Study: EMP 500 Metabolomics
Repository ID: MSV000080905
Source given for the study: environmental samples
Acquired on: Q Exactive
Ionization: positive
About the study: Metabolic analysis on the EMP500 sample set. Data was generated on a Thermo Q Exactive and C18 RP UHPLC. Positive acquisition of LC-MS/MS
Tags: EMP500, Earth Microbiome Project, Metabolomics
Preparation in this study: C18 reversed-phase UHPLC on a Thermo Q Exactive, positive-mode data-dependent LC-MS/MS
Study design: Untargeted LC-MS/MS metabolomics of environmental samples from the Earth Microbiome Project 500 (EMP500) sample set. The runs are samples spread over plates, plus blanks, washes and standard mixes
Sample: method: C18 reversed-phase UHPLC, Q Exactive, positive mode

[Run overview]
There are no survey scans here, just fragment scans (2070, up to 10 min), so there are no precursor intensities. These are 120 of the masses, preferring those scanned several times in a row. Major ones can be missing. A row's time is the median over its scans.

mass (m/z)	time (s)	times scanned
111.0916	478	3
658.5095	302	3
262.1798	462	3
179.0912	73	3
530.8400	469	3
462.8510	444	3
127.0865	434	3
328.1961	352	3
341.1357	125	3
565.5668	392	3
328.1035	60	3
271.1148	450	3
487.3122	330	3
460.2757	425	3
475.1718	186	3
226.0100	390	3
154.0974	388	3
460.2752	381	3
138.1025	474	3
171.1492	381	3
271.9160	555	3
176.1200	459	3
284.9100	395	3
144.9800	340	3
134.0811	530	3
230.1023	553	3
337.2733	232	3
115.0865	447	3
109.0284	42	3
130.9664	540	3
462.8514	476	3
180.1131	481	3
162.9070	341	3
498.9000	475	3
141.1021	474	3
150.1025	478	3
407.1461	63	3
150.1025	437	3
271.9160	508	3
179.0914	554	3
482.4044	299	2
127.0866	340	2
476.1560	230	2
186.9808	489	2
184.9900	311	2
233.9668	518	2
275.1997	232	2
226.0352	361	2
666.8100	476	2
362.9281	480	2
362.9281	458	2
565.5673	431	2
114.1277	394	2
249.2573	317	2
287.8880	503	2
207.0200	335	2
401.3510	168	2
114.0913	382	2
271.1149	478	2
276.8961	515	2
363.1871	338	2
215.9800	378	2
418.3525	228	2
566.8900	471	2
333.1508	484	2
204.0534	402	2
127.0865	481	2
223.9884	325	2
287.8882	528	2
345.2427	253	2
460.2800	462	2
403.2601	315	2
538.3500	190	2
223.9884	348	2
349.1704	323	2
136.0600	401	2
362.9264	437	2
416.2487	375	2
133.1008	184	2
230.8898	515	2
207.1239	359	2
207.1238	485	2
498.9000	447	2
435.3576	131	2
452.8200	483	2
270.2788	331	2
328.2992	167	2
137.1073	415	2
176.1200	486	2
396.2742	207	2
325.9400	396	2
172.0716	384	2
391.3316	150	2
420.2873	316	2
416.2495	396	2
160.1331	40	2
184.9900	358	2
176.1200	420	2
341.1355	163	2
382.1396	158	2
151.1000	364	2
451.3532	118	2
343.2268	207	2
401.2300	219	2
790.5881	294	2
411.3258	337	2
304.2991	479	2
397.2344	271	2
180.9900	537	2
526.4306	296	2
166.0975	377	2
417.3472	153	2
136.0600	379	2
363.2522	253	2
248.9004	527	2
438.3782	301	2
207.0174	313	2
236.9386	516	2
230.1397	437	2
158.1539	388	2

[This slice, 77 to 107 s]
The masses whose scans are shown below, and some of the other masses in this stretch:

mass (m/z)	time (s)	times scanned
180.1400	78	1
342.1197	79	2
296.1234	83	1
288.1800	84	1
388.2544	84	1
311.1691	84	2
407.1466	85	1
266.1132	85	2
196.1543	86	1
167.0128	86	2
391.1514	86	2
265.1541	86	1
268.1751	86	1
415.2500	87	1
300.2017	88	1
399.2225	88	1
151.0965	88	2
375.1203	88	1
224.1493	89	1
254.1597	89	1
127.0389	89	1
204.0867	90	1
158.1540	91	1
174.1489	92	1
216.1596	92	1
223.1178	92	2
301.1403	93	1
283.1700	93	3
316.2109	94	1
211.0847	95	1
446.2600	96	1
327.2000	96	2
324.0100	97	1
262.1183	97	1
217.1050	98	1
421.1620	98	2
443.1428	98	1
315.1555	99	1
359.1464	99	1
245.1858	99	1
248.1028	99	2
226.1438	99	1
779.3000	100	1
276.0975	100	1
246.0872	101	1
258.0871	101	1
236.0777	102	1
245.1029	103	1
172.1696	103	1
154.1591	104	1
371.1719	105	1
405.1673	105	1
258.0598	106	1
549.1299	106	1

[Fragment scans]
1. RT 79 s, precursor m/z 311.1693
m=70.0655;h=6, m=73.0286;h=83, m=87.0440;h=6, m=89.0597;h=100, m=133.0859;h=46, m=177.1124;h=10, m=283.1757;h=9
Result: Likely formula C13H26O8 ([M+H]+, ion C13H27O8+). Class: Carboxylic acids and derivatives.
Peak assignments: 283.1757: C12H27O7+ (loss of CO); 177.1124: C8H17O4+; 133.0859: C6H13O3+; 89.0597: C4H9O2+; 87.0440: C4H7O2+; 73.0286: C3H5O2+
Candidates for C13H26O8 [M+H]+, with the chance of each: O=COCCOCCOCCOCCOCCOCCO 0.58; O=C(O)CCOCCOCCOCCOCCOCCO 0.03; none of these 0.39

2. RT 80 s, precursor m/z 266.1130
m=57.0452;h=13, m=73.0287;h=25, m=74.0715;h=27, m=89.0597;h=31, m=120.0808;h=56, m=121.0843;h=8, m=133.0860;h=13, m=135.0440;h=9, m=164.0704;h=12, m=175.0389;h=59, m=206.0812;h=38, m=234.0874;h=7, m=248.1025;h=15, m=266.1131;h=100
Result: Likely formula C12H15N3O4 ([M+H]+, ion C12H16N3O4+).
Peak assignments: 266.1131: precursor; 248.1025: C12H14N3O3+ (loss of H2O); 234.0874: C11H12N3O3+ (loss of CH4O); 206.0812: C11H12NO3+ (loss of CH4N2O); 175.0389: C10H7O3+ (loss of C2H9N3O); 164.0704: C9H10NO2+; 135.0440: C8H7O2+; 133.0860: C6H13O3+; 120.0808: C8H10N+; 89.0597: C4H9O2+; 73.0287: C3H5O2+; 57.0452: C2H5N2+

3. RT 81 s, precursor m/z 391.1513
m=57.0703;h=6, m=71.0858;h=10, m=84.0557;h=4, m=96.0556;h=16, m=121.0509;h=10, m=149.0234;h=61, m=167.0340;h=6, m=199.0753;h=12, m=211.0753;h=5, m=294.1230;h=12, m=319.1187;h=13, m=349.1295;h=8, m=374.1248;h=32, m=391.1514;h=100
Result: Likely formula C20H18N6O3 ([M+H]+, ion C20H19N6O3+).
Peak assignments: 391.1514: precursor; 374.1248: C20H16N5O3+ (loss of NH3); 349.1295: C19H17N4O3+ (loss of CH2N2); 319.1187: C18H15N4O2+ (loss of C2H4N2O); 294.1230: C17H16N3O2+ (loss of C3H3N3O); 211.0753: C14H11O2+; 199.0753: C13H11O2+; 149.0234: C8H5O3+; 121.0509: C5H5N4+; 96.0556: C4H6N3+; 84.0557: C3H6N3+; 71.0858: C5H11+; 57.0703: C4H9+

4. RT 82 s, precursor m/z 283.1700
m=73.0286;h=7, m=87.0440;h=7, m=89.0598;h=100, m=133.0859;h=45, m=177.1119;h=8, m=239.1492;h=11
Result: Low-mass fragments fit 133.0859 C6H13O3+, 89.0598 C4H9O2+, 87.0440 C4H7O2+, 73.0286 C3H5O2+. Formula: undetermined. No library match.

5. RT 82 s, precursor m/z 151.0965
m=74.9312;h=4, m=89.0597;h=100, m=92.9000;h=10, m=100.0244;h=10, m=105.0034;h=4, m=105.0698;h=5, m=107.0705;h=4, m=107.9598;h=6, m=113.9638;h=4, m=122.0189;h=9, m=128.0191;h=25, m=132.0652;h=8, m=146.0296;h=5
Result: Likely formula C6H14O4 ([M+H]+, ion C6H15O4+).
Peak assignments: 107.0705: C4H11O3+ (loss of C2H4O); 89.0597: C4H9O2+ (loss of C2H6O2)
Candidates for C6H14O4 [M+H]+, with the chance of each: Triethylene glycol, OCCOCCOCCO 0.56; none of these 0.44

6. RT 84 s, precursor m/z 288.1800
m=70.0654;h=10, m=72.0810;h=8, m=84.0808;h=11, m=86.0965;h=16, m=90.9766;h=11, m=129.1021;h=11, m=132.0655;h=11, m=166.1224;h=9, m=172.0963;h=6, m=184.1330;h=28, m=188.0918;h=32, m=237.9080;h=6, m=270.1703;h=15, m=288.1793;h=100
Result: Ion formula probably C14H26NO5+.
Peak assignments: 288.1793: precursor; 270.1703: C14H24NO4+ (loss of H2O); 188.0918: C8H14NO4+; 184.1330: C10H18NO2+; 172.0963: C8H14NO3+; 166.1224: C10H16NO+; 132.0655: C5H10NO3+; 86.0965: C5H12N+; 84.0808: C5H10N+; 72.0810: C4H10N+; 70.0654: C4H8N+

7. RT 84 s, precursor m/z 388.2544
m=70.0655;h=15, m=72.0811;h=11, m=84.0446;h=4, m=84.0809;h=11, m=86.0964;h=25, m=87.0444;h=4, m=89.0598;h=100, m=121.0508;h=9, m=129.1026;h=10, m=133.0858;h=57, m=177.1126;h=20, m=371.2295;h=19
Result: Ion formula C16H38NO9+; adduct and structure open.
Peak assignments: 177.1126: C8H17O4+; 133.0858: C6H13O3+; 89.0598: C4H9O2+; 87.0444: C4H7O2+

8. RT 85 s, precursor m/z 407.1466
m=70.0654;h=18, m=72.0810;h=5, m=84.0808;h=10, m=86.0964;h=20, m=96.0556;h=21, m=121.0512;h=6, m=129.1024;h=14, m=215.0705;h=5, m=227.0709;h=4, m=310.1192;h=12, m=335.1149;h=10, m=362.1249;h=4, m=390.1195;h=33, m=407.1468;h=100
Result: Mass differences fit NH3 to 390.1195, CH3NO to 362.1249. Low-mass fragments fit 129.1024 C6H13N2O+, 96.0556 C4H6N3+, 86.0964 C5H12N+, 84.0808 C5H10N+, 72.0810 C4H10N+, 70.0654 C4H8N+. Tentative formulas, best first: C20H19N6O4+, score 0.21. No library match.

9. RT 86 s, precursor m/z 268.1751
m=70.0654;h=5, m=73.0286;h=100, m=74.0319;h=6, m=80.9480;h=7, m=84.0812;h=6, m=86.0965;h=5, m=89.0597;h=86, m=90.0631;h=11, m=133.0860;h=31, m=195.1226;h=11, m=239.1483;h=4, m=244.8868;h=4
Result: Likely formula C11H22O6 ([M+NH4]+, ion C11H26NO6+).
Peak assignments: 239.1483: C10H23O6+ (loss of CH3N); 195.1226: C8H19O5+ (loss of C3H7NO); 133.0860: C6H13O3+; 89.0597: C4H9O2+; 73.0286: C3H5O2+
Candidates for C11H22O6 [M+NH4]+, with the chance of each: CCOCCOCCOCCOCCOC=O (in silico) 0.10; 3-[2-[2-[2-(2-hydroxyethoxy)ethoxy]ethoxy]ethoxy]propanal, O=CCCOCCOCCOCCOCCO 0.09; 2-[2-[2-[2-(oxiran-2-ylmethoxy)ethoxy]ethoxy]ethoxy]ethanol, OCCOCCOCCOCCOCC1CO1 0.04; none of these 0.77

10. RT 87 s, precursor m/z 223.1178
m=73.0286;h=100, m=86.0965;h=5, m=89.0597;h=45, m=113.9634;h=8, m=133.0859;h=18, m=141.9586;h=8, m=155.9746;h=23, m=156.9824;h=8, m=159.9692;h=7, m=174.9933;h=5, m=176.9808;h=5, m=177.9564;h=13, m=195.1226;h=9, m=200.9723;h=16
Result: Tentatively 2-[2-[2-(2-hydroxyethoxy)ethoxy]ethoxy]ethyl formate, O=COCCOCCOCCOCCO (C9H18O6, [M+H]+). Class: Carboxylic acids and derivatives.
Peak assignments: 195.1226: C8H19O5+ (loss of CO); 133.0859: C6H13O3+ (loss of C3H6O3); 89.0597: C4H9O2+; 73.0286: C3H5O2+
Candidates for C9H18O6 [M+H]+, with the chance of each: 2-[2-[2-(2-hydroxyethoxy)ethoxy]ethoxy]ethyl formate, O=COCCOCCOCCOCCO 0.50; none of these 0.50

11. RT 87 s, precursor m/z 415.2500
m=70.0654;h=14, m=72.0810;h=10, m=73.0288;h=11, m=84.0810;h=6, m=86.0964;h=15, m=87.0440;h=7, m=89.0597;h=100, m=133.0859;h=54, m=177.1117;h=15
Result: Low-mass fragments fit 133.0859 C6H13O3+, 89.0597 C4H9O2+, 87.0440 C4H7O2+, 86.0964 C5H12N+, 84.0810 C5H10N+, 73.0288 C3H5O2+, 72.0810 C4H10N+, 70.0654 C4H8N+. Formula: undetermined. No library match.

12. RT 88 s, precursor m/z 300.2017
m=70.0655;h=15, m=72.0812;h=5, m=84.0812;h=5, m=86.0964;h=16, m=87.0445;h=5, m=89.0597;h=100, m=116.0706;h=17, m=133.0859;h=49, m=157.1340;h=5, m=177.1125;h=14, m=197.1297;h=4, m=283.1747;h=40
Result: Hexaethylene glycol, OCCOCCOCCOCCOCCOCCO; C12H26O7, [M+NH4]+. No standard was run. Class: Organooxygen compounds.
Peak assignments: 283.1747: C12H27O7+ (loss of NH3); 133.0859: C6H13O3+ (piece *CCOCCOCCO); 89.0597: C4H9O2+ (piece *CCOCCO); 87.0445: C4H7O2+
Candidates for C12H26O7 [M+NH4]+, with the chance of each: Hexaethylene glycol, OCCOCCOCCOCCOCCOCCO 0.97; none of these 0.03

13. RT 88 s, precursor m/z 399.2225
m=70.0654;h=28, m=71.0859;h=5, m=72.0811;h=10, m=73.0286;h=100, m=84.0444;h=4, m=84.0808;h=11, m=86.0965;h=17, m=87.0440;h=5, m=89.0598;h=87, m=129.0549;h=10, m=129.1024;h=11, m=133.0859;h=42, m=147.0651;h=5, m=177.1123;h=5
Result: Low-mass fragments fit 133.0859 C6H13O3+, 129.1024 C6H13N2O+, 129.0549 C6H9O3+, 89.0598 C4H9O2+, 86.0965 C5H12N+, 84.0808 C5H10N+, 73.0286 C3H5O2+, 72.0811 C4H10N+, 70.0654 C4H8N+. Formula: undetermined. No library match.

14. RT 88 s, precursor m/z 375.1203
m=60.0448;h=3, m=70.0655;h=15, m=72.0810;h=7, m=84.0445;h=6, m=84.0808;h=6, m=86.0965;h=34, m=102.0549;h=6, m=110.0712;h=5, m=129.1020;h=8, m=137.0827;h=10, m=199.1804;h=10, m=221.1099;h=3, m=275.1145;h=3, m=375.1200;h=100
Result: Low-mass fragments fit 110.0712 C5H8N3+, 102.0549 C4H8NO2+, 86.0965 C5H12N+, 84.0808 C5H10N+, 84.0445 C4H6NO+, 72.0810 C4H10N+, 70.0655 C4H8N+, 60.0448 C2H6NO+. Formula: undetermined. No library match.

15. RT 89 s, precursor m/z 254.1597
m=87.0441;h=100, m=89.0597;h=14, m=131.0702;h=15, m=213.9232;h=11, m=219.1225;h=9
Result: Likely formula C10H20O6 ([M+NH4]+, ion C10H24NO6+).
Peak assignments: 219.1225: C10H19O5+ (loss of H2O + NH3); 131.0702: C6H11O3+; 89.0597: C4H9O2+; 87.0441: C4H7O2+
Candidates for C10H20O6 [M+NH4]+, with the chance of each: O=CCOCCOCCOCCOCCO 0.15; 2-[2-[2-(2-hydroxyethoxy)ethoxy]ethoxy]ethyl acetate, CC(=O)OCCOCCOCCOCCO (in silico) 0.03; none of these 0.82

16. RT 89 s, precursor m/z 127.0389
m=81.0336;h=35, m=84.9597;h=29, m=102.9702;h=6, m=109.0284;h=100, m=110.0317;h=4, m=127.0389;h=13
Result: Ion formula C6H7O3+; adduct and structure open.
Peak assignments: 127.0389: precursor; 109.0284: C6H5O2+ (loss of H2O); 81.0336: C5H5O+ (loss of CH2O2)

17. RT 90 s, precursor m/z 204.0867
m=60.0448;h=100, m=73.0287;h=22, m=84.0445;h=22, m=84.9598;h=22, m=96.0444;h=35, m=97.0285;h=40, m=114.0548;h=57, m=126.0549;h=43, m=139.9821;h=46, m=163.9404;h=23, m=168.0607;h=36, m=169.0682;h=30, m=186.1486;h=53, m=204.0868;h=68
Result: Ion formula C8H14NO5+; adduct and structure open.
Peak assignments: 204.0868: precursor; 126.0549: C6H8NO2+ (loss of C2H6O3); 114.0548: C5H8NO2+ (loss of C3H6O3); 97.0285: C5H5O2+; 96.0444: C5H6NO+; 84.0445: C4H6NO+; 73.0287: C3H5O2+; 60.0448: C2H6NO+
Candidates, with the chance of each: CC(=O)NC1C(O)C(O)OC(CO)C1O as [M+H-H2O]+ 0.07; CC(=O)NC1C(O)C2COC(O2)C1O as [M+H]+ 0.06; none of these 0.87

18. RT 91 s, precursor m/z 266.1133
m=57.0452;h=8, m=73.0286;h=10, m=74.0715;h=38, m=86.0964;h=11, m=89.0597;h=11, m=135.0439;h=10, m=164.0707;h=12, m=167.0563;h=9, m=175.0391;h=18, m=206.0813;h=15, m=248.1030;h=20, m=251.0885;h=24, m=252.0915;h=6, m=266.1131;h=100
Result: Likely formula C12H15N3O4 ([M+H]+, ion C12H16N3O4+).
Peak assignments: 266.1131: precursor; 248.1030: C12H14N3O3+ (loss of H2O); 206.0813: C11H12NO3+ (loss of CH4N2O); 175.0391: C10H7O3+ (loss of C2H9N3O); 164.0707: C9H10NO2+; 135.0439: C8H7O2+; 89.0597: C4H9O2+; 86.0964: C5H12N+; 73.0286: C3H5O2+; 57.0452: C2H5N2+

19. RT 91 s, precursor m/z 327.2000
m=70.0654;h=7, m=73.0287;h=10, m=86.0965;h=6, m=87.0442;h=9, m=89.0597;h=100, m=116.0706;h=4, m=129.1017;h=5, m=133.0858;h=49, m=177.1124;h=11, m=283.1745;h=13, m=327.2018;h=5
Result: Likely heptaethylene glycol, OCCOCCOCCOCCOCCOCCOCCO (C14H30O8, [M+H]+).
Peak assignments: 327.2018: precursor; 283.1745: C12H27O7+ (loss of C2H4O); 177.1124: C8H17O4+ (piece *CCOCCOCCOCCO); 133.0858: C6H13O3+ (piece *CCOCCOCCO); 89.0597: C4H9O2+ (piece *CCOCCO); 87.0442: C4H7O2+; 73.0287: C3H5O2+
Candidates for C14H30O8 [M+H]+, with the chance of each: heptaethylene glycol, OCCOCCOCCOCCOCCOCCOCCO 0.73; none of these 0.27

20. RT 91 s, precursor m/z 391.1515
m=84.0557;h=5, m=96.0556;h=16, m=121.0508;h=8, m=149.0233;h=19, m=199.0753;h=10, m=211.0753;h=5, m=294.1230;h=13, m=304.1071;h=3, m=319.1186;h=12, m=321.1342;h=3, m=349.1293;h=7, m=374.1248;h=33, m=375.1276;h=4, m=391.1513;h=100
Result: Likely formula C20H18N6O3 ([M+H]+, ion C20H19N6O3+).
Peak assignments: 391.1513: precursor; 374.1248: C20H16N5O3+ (loss of NH3); 349.1293: C19H17N4O3+ (loss of CH2N2); 321.1342: C18H17N4O2+ (loss of C2H2N2O); 319.1186: C18H15N4O2+ (loss of C2H4N2O); 304.1071: C18H14N3O2+ (loss of C2H5N3O); 294.1230: C17H16N3O2+ (loss of C3H3N3O); 211.0753: C14H11O2+; 199.0753: C13H11O2+; 149.0233: C8H5O3+; 121.0508: C5H5N4+; 96.0556: C4H6N3+; 84.0557: C3H6N3+

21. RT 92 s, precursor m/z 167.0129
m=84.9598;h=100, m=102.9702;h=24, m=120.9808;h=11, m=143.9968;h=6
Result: Likely inorganic or metal-containing ion.

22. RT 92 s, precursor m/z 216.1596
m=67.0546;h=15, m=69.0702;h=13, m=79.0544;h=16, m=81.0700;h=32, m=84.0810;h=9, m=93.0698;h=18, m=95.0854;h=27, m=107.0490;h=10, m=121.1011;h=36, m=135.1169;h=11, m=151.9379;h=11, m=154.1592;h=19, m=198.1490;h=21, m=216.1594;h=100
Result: Likely formula C11H21NO3 ([M+H]+, ion C11H22NO3+).
Peak assignments: 216.1594: precursor; 198.1490: C11H20NO2+ (loss of H2O); 154.1592: C10H20N+ (loss of CH2O3); 135.1169: C10H15+; 121.1011: C9H13+; 107.0490: C7H7O+; 95.0854: C7H11+; 93.0698: C7H9+; 84.0810: C5H10N+; 81.0700: C6H9+; 79.0544: C6H7+; 69.0702: C5H9+; 67.0546: C5H7+

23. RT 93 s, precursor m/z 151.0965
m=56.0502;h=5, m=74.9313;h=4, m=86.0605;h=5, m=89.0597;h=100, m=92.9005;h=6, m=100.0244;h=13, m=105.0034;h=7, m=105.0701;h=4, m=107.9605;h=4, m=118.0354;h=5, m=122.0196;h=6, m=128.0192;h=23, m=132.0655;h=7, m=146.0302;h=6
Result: Likely formula C6H14O4 ([M+H]+, ion C6H15O4+).
Peak assignments: 89.0597: C4H9O2+ (loss of C2H6O2)
Candidates for C6H14O4 [M+H]+, with the chance of each: Triethylene glycol, OCCOCCOCCO 0.56; none of these 0.44

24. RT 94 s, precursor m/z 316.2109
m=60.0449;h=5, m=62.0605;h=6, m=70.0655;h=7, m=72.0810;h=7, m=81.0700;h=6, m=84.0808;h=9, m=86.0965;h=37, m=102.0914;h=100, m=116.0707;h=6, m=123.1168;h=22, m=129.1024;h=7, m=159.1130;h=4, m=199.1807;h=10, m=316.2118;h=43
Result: Likely formula C16H29NO5 ([M+H]+, ion C16H30NO5+). Class: Fatty Acyls.
Peak assignments: 316.2118: precursor; 123.1168: C9H15+; 116.0707: C5H10NO2+; 102.0914: C5H12NO+; 86.0965: C5H12N+; 84.0808: C5H10N+; 81.0700: C6H9+; 72.0810: C4H10N+; 70.0655: C4H8N+; 62.0605: C2H8NO+; 60.0449: C2H6NO+
Candidates for C16H29NO5 [M+H]+, with the chance of each: COC(=O)CCC(=O)OCCN1C(C)(C)CC(O)CC1(C)C 0.10; CC1(C)CC(OC(=O)CCCC(=O)O)CC(C)(C)N1CCO (in silico) 0.04; COC(=O)CCC(=O)OC1CC(C)(C)N(CCO)C(C)(C)C1 (in silico) 0.04; none of these 0.82

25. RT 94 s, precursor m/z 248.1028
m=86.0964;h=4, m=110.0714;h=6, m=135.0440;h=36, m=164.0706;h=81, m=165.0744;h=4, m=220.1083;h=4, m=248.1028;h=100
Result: Ion formula probably C12H14N3O3+.
Peak assignments: 248.1028: precursor; 220.1083: C11H14N3O2+ (loss of CO); 164.0706: C9H10NO2+ (loss of C3H4N2O); 135.0440: C8H7O2+; 110.0714: C5H8N3+

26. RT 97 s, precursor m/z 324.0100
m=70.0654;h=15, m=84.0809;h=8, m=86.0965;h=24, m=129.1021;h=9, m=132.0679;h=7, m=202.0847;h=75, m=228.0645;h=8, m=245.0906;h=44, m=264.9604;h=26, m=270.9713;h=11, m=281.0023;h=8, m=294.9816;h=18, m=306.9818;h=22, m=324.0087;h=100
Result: Likely formula C11H10BrN5O2 ([M+H]+, ion C11H11BrN5O2+).
Peak assignments: 324.0087: precursor; 306.9818: C11H8BrN4O2+ (loss of NH3); 294.9816: C10H8BrN4O2+ (loss of CH3N); 281.0023: C10H10BrN4O+ (loss of HNCO); 264.9604: C10H6BrN2O2+ (loss of CH5N3); 245.0906: C11H11N5O2+•; 228.0645: C11H8N4O2+•; 202.0847: C10H10N4O+•; 70.0654: C4H8N+

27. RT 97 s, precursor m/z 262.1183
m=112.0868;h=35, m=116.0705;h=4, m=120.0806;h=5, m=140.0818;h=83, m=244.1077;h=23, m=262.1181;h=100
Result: Ion formula C13H16N3O3+; adduct and structure open.
Peak assignments: 262.1181: precursor; 244.1077: C13H14N3O2+ (loss of H2O); 140.0818: C6H10N3O+; 120.0806: C8H10N+; 116.0705: C5H10NO2+; 112.0868: C5H10N3+

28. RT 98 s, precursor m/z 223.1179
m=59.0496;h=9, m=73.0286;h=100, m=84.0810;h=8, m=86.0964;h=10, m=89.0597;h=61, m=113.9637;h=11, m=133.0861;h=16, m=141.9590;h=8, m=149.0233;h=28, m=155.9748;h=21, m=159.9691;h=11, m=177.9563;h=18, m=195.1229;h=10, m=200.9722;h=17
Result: Likely formula C9H18O6 ([M+H]+, ion C9H19O6+).
Peak assignments: 195.1229: C8H19O5+ (loss of CO); 133.0861: C6H13O3+ (loss of C3H6O3); 89.0597: C4H9O2+; 73.0286: C3H5O2+; 59.0496: C3H7O+
Candidates for C9H18O6 [M+H]+, with the chance of each: 2-[2-[2-(2-hydroxyethoxy)ethoxy]ethoxy]ethyl formate, O=COCCOCCOCCOCCO 0.62; none of these 0.38

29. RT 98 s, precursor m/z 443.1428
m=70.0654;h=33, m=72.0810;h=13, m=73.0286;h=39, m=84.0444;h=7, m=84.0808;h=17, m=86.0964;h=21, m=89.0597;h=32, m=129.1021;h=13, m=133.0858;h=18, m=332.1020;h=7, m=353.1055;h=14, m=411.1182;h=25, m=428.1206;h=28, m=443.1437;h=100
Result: Mass differences fit CH4O to 411.1182. Low-mass fragments fit 133.0858 C6H13O3+, 129.1021 C6H13N2O+, 89.0597 C4H9O2+, 86.0964 C5H12N+, 84.0808 C5H10N+, 84.0444 C4H6NO+, 73.0286 C3H5O2+, 72.0810 C4H10N+, 70.0654 C4H8N+. Formula: undetermined. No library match.

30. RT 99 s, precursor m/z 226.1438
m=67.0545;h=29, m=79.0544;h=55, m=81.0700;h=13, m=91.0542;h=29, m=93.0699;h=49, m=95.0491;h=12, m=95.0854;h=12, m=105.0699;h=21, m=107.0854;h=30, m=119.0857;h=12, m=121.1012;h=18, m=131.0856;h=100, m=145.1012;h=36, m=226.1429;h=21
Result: Ion formula C12H20NO3+; adduct and structure open.
Peak assignments: 226.1429: precursor; 145.1012: C11H13+; 131.0856: C10H11+; 121.1012: C9H13+; 119.0857: C9H11+; 107.0854: C8H11+; 105.0699: C8H9+; 95.0854: C7H11+; 95.0491: C6H7O+; 93.0699: C7H9+; 91.0542: C7H7+; 81.0700: C6H9+; 79.0544: C6H7+; 67.0545: C5H7+

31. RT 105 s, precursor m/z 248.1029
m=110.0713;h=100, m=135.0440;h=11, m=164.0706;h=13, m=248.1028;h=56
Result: Likely formula C12H13N3O3 ([M+H]+, ion C12H14N3O3+).
Peak assignments: 248.1028: precursor; 164.0706: C9H10NO2+ (loss of C3H4N2O); 135.0440: C8H7O2+; 110.0713: C5H8N3+

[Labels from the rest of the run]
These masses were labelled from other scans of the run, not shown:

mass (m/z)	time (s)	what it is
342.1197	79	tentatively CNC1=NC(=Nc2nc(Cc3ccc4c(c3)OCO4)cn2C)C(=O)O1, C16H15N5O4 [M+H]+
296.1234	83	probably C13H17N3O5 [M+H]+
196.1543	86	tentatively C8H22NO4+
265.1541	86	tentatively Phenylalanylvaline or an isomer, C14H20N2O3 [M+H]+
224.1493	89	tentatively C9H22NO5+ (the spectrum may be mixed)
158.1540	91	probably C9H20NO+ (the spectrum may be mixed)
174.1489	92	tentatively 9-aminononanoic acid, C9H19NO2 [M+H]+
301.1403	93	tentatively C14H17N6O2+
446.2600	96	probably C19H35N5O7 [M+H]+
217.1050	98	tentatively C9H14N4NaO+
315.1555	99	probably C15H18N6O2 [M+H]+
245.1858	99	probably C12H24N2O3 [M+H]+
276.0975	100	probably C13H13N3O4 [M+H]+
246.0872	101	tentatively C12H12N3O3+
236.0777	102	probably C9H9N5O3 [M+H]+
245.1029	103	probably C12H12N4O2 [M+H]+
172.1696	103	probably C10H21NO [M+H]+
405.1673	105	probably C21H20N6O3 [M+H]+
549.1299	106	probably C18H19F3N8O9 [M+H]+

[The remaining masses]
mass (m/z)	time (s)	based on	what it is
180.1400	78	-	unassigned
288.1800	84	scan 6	tentatively C14H26NO5+
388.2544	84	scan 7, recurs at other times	C16H38NO9+ (perhaps background, or a peak's tail)
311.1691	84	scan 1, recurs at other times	probably C13H26O8 [M+H]+ (perhaps background, or a peak's tail)
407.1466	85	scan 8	unassigned
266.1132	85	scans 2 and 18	probably C12H15N3O4 [M+H]+
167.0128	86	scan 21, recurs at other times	probably an inorganic or metal-containing ion (perhaps background, or a peak's tail)
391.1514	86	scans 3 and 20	probably C20H18N6O3 [M+H]+
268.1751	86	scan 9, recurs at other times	probably C11H22O6 [M+NH4]+ (perhaps background, or a peak's tail)
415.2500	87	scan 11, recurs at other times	unassigned (perhaps background, or a peak's tail)
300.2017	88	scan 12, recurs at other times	Hexaethylene glycol, C12H26O7 [M+NH4]+, usually a lab contaminant (perhaps background, or a peak's tail)
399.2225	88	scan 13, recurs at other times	unassigned (perhaps background, or a peak's tail)
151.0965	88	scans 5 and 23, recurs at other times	probably C6H14O4 [M+H]+ (perhaps background, or a peak's tail)
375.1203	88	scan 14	unassigned
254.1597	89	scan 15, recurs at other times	probably C10H20O6 [M+NH4]+ (perhaps background, or a peak's tail)
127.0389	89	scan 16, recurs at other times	C6H7O3+ (perhaps background, or a peak's tail)
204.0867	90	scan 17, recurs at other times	C8H14NO5+ (perhaps background, or a peak's tail)
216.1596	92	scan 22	probably C11H21NO3 [M+H]+
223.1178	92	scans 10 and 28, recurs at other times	tentatively 2-[2-[2-(2-hydroxyethoxy)ethoxy]ethoxy]ethyl formate, C9H18O6 [M+H]+, usually a lab contaminant (perhaps background, or a peak's tail)
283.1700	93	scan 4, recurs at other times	unassigned (perhaps background, or a peak's tail)
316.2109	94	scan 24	probably C16H29NO5 [M+H]+
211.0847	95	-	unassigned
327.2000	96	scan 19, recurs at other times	likely heptaethylene glycol, C14H30O8 [M+H]+, usually a lab contaminant (perhaps background, or a peak's tail)
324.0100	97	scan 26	probably C11H10BrN5O2 [M+H]+
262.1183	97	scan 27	C13H16N3O3+
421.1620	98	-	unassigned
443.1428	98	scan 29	unassigned
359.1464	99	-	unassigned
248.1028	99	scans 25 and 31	probably C12H13N3O3 [M+H]+
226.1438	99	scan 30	C12H20NO3+
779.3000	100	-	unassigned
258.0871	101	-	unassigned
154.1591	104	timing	probably [M+H-H2O]+ of the molecule that gives 172.1696 (C10H21NO)
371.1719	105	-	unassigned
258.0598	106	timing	probably [M+Na]+ of the molecule that gives 236.0777 (C9H9N5O3)

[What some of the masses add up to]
- At 102 s, 2 masses probably come from one molecule, C9H9N5O3: 236.0777 [M+H]+ and 258.0598 [M+Na]+.
- At 103 s, 2 masses probably come from one molecule, C10H21NO: 172.1696 [M+H]+ and 154.1591 [M+H-H2O]+.